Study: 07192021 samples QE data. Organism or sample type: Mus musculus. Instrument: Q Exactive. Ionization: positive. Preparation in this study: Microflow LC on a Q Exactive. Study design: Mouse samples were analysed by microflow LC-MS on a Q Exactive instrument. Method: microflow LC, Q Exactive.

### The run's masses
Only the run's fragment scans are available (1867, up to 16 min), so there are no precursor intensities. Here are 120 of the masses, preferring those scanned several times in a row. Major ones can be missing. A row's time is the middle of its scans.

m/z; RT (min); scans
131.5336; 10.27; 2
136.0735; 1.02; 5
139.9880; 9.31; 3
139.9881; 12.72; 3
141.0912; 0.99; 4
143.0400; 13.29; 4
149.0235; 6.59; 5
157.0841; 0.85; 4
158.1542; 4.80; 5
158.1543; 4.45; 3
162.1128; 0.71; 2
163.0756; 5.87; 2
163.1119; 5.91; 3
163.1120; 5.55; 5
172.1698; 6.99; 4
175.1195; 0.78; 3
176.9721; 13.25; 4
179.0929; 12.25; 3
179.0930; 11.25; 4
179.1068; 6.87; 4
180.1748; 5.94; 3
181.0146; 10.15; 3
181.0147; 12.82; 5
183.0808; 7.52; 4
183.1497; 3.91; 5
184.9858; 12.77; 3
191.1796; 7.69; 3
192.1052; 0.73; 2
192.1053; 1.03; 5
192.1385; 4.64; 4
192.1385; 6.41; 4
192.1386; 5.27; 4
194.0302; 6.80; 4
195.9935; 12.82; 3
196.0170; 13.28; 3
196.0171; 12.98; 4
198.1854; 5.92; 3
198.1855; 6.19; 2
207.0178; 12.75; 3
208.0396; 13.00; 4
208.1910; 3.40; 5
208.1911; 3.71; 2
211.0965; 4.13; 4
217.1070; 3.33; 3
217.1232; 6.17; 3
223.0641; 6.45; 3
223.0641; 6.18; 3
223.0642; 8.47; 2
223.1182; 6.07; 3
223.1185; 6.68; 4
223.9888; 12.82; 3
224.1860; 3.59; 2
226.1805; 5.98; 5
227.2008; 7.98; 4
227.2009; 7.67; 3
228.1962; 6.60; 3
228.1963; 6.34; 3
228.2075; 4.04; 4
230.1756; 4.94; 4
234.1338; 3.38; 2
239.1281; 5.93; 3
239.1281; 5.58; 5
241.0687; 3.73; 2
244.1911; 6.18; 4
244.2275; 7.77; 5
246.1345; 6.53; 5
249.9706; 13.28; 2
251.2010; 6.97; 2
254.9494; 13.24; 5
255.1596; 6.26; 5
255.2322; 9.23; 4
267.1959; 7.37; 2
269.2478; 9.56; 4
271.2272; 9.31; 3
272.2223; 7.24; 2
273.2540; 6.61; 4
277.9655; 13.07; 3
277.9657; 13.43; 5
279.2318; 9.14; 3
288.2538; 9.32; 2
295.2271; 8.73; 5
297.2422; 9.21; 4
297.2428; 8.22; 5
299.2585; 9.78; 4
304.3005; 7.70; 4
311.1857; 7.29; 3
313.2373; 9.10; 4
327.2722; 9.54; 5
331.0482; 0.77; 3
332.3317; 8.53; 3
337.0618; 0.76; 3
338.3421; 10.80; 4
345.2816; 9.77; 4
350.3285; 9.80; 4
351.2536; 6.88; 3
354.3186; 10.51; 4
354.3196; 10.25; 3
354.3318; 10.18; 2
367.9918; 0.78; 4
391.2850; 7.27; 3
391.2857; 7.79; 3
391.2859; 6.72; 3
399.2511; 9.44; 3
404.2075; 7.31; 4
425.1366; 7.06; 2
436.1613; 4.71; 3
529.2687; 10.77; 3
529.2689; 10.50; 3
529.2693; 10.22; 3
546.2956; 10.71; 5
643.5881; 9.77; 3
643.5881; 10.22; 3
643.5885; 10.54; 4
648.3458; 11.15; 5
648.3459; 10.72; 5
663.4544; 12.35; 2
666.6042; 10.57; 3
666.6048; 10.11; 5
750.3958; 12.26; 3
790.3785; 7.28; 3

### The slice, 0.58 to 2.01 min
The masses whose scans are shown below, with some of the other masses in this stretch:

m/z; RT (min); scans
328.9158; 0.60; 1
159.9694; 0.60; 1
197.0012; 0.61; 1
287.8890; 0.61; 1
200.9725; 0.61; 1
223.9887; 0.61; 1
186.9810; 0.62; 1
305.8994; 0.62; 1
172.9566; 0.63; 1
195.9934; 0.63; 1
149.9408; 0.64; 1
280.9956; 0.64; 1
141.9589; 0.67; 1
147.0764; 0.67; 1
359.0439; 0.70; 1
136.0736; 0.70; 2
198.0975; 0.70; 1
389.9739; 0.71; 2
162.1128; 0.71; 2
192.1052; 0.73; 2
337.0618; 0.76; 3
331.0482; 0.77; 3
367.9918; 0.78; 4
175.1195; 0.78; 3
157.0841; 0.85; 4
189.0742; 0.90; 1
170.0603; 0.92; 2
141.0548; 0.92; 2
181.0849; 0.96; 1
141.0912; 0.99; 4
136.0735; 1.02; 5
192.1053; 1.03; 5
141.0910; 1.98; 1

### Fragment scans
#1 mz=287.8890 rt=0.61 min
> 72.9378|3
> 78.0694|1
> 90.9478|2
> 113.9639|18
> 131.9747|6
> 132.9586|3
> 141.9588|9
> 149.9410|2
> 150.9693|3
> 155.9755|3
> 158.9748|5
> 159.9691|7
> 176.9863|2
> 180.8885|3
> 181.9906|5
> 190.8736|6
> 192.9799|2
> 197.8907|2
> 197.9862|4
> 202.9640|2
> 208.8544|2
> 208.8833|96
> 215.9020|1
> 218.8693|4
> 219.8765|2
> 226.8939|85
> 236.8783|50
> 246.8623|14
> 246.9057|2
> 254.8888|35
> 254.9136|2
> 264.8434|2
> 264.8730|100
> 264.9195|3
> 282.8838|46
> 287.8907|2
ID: Likely inorganic or metal-containing ion.

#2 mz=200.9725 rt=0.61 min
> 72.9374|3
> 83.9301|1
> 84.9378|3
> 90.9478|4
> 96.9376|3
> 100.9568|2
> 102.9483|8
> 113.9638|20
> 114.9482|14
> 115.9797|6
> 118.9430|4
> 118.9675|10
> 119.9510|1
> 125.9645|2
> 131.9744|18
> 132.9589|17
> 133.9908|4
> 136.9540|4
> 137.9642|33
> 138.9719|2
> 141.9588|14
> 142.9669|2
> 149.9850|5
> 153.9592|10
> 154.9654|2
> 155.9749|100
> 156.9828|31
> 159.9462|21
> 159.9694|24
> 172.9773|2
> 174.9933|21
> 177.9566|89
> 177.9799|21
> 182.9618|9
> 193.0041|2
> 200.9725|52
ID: Likely inorganic or metal-containing ion.

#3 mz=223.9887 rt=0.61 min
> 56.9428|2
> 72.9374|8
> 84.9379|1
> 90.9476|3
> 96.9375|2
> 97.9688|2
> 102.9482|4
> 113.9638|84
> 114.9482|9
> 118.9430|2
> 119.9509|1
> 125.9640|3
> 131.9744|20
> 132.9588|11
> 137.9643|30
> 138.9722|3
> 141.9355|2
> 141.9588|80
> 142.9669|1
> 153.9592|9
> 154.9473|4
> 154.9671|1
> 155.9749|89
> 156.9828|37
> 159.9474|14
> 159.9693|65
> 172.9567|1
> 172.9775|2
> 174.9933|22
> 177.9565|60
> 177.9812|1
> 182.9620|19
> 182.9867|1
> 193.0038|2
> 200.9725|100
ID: Likely inorganic or metal-containing ion.

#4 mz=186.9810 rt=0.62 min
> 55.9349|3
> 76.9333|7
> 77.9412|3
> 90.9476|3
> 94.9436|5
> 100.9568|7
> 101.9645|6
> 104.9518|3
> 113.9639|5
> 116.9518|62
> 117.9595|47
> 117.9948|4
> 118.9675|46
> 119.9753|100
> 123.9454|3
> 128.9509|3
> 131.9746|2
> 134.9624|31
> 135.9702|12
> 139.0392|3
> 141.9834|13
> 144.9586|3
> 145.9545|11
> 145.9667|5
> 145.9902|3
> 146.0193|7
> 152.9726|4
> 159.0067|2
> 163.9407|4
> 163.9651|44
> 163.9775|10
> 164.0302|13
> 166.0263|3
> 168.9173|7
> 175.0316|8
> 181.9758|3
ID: Likely inorganic or metal-containing ion.

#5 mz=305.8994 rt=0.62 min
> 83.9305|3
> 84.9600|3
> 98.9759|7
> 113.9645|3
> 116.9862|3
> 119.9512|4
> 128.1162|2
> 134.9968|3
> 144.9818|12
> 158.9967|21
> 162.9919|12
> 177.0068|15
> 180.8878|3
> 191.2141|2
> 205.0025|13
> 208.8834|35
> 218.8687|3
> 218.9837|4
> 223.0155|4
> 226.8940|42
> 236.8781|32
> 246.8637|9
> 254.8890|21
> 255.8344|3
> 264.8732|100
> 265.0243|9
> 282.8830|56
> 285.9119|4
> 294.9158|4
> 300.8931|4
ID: Likely inorganic or metal-containing ion.

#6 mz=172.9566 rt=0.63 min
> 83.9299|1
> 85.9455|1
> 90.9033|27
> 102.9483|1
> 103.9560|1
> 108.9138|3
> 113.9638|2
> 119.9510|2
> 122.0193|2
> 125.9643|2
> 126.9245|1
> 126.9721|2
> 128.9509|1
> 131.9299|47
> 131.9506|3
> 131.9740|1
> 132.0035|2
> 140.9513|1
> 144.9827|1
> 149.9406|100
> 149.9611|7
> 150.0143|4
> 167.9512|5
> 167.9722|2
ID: Likely inorganic or metal-containing ion.

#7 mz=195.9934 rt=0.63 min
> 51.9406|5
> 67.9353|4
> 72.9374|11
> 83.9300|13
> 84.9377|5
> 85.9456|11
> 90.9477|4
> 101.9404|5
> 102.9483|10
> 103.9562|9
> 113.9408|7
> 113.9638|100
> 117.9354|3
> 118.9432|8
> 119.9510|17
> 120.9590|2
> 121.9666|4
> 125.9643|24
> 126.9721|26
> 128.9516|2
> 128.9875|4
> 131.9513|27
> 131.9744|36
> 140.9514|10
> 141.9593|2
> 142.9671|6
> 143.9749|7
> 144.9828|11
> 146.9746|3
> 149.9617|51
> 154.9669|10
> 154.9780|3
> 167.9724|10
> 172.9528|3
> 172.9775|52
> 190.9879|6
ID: Likely inorganic or metal-containing ion.

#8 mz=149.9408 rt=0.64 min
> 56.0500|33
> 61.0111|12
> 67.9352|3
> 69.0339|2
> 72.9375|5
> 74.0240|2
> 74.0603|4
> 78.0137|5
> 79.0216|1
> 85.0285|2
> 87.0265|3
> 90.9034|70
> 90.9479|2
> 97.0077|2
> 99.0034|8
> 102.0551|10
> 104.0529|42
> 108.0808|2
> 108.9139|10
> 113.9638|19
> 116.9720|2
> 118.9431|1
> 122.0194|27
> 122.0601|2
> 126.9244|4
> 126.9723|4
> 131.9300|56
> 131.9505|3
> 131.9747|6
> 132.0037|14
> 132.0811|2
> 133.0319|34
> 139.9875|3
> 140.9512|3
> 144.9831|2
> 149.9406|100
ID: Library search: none. No confident formula. Neutral losses: H2O to 131.9300, HCl to 113.9638.

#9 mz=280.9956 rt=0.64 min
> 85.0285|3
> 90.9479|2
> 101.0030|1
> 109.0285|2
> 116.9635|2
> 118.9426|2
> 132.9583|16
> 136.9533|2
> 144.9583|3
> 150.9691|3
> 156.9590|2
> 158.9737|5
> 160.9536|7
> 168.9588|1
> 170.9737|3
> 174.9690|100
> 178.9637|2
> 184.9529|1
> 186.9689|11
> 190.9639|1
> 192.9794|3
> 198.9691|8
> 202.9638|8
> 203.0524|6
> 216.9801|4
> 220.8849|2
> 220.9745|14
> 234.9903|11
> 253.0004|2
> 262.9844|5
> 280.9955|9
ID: Likely inorganic or metal-containing ion.

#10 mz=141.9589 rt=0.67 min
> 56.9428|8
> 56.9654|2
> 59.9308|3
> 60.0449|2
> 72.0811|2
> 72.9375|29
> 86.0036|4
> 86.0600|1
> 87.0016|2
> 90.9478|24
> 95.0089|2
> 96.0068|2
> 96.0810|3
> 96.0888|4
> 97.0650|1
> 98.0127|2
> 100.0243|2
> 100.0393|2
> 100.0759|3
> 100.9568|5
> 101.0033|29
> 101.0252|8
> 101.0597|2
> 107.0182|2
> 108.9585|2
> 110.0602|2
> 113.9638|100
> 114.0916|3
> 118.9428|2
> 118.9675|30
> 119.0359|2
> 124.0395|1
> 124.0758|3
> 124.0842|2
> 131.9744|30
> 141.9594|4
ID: Reads as iron adduct ion (FeC3H4NO2+).

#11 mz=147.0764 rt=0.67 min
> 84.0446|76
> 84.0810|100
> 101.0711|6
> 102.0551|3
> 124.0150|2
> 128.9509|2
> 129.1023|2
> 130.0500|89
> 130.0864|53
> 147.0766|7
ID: Composition C5H11N2O3+; not identified further. Likely class: Carboxylic acids and derivatives.
Fragment ions: 84.0446 = C4H6NO+ (CH5NO2 lost); 101.0711 = C4H9N2O+ (CH2O2 lost); 130.0500 = C5H8NO3+ (NH3 lost); 147.0766 = precursor

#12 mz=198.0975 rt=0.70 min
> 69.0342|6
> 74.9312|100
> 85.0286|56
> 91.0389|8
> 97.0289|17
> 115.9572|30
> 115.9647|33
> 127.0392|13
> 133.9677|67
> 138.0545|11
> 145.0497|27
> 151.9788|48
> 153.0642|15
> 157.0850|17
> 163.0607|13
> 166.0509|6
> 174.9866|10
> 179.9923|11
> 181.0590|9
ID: Likely formula C6H12O6 ([M+NH4]+, ion C6H16NO6+). Some main peaks are unassigned, so the spectrum may be mixed.

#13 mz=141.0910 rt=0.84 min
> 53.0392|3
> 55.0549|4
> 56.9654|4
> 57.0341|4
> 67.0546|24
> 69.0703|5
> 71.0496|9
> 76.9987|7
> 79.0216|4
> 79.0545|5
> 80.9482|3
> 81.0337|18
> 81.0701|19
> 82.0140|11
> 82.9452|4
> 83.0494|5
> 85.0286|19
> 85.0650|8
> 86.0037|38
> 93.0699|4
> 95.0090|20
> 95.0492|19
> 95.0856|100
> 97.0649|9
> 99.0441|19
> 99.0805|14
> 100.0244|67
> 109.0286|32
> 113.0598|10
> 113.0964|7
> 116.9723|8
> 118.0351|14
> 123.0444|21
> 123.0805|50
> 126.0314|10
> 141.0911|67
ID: Likely formula C8H12O2 ([M+H]+, ion C8H13O2+).
Fragment ions: 57.0341 = C3H5O+ (C5H8O lost); 67.0546 = C5H7+ (C3H6O2 lost); 69.0703 = C5H9+ (C3H4O2 lost); 71.0496 = C4H7O+ (C4H6O lost); 79.0545 = C6H7+ (C2H6O2 lost); 81.0337 = C5H5O+ (C3H8O lost); 81.0701 = C6H9+ (C2H4O2 lost); 83.0494 = C5H7O+ (C3H6O lost); 85.0286 = C4H5O2+ (C4H8 lost); 85.0650 = C5H9O+ (C3H4O lost); 93.0699 = C7H9+ (CH4O2 lost); 95.0492 = C6H7O+ (C2H6O lost); 95.0856 = C7H11+ (CH2O2 lost); 97.0649 = C6H9O+ (C2H4O lost); 99.0441 = C5H7O2+ (C3H6 lost); 99.0805 = C6H11O+ (C2H2O lost); 113.0598 = C6H9O2+ (C2H4 lost); 113.0964 = C7H13O+ (CO lost); 123.0805 = C8H11O+ (H2O lost); 141.0911 = precursor

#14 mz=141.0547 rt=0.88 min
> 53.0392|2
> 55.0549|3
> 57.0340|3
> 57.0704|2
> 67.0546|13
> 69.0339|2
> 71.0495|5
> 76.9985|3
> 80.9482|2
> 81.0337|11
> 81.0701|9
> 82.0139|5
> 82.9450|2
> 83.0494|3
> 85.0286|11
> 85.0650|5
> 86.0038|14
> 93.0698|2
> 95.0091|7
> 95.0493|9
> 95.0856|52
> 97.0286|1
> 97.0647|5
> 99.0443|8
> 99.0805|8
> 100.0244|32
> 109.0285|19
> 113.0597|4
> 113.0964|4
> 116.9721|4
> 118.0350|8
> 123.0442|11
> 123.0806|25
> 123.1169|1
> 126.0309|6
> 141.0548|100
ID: Composition C7H9O3+; not identified further.

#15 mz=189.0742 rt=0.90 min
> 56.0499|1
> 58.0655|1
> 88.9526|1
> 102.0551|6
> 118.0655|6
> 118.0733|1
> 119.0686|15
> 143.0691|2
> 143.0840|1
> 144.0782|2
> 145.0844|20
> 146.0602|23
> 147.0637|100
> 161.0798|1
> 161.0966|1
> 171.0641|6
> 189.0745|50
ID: Likely siloxane background ion.

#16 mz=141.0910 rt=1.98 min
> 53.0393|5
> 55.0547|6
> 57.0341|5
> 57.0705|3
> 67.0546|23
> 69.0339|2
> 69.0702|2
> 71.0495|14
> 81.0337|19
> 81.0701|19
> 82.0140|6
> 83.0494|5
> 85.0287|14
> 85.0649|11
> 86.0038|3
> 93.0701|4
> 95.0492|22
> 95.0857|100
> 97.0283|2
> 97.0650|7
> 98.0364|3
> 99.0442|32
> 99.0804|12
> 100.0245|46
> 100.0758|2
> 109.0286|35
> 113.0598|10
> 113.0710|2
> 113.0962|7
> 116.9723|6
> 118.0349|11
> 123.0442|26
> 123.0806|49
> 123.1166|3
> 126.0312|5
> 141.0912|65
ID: Likely formula C8H12O2 ([M+H]+, ion C8H13O2+).
Fragment ions: 53.0393 = C4H5+ (C4H8O2 lost); 55.0547 = C4H7+ (C4H6O2 lost); 57.0341 = C3H5O+ (C5H8O lost); 67.0546 = C5H7+ (C3H6O2 lost); 71.0495 = C4H7O+ (C4H6O lost); 81.0337 = C5H5O+ (C3H8O lost); 81.0701 = C6H9+ (C2H4O2 lost); 83.0494 = C5H7O+ (C3H6O lost); 85.0287 = C4H5O2+ (C4H8 lost); 85.0649 = C5H9O+ (C3H4O lost); 95.0492 = C6H7O+ (C2H6O lost); 95.0857 = C7H11+ (CH2O2 lost); 97.0650 = C6H9O+ (C2H4O lost); 99.0442 = C5H7O2+ (C3H6 lost); 99.0804 = C6H11O+ (C2H2O lost); 113.0598 = C6H9O2+ (C2H4 lost); 113.0962 = C7H13O+ (CO lost); 123.0806 = C8H11O+ (H2O lost); 141.0912 = precursor
Ranked candidates for C8H12O2 [M+H]+: 4-oxo-oct-2-enal, CCCCC(=O)C=CC=O, p=6%; 5-butyl-3H-furan-2-one, CCCCC1=CCC(=O)O1, p=5%; 3-ethyl-2-hydroxy-4-methylcyclopent-2-en-1-one, CCC1=C(O)C(=O)CC1C, p=4%; not listed, p=85%

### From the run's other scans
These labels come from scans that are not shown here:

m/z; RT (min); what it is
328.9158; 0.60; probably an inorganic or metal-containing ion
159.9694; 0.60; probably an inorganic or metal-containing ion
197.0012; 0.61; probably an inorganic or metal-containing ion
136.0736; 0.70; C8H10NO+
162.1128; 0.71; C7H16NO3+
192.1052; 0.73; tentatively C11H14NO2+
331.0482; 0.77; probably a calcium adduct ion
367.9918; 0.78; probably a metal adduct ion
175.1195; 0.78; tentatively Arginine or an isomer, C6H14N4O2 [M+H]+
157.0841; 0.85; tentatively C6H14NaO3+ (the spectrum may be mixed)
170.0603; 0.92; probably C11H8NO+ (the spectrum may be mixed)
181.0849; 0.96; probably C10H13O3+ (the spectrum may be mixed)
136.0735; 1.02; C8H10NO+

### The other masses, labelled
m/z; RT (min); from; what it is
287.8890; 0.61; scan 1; probably an inorganic or metal-containing ion
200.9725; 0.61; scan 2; probably an inorganic or metal-containing ion
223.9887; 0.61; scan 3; probably an inorganic or metal-containing ion
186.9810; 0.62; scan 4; probably an inorganic or metal-containing ion
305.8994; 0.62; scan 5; probably an inorganic or metal-containing ion
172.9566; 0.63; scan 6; probably an inorganic or metal-containing ion
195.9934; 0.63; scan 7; probably an inorganic or metal-containing ion
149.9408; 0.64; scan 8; unknown
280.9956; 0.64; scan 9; probably an inorganic or metal-containing ion
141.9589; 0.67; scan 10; probably an iron adduct ion
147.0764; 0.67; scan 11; C5H11N2O3+
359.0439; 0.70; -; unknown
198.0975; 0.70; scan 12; probably C6H12O6 [M+NH4]+ (the spectrum may be mixed)
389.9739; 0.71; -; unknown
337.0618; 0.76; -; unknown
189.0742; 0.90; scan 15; probably a siloxane background ion
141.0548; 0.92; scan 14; probably C7H9O3+
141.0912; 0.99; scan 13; probably C8H12O2 [M+H]+
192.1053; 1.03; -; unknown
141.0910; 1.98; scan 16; probably C8H12O2 [M+H]+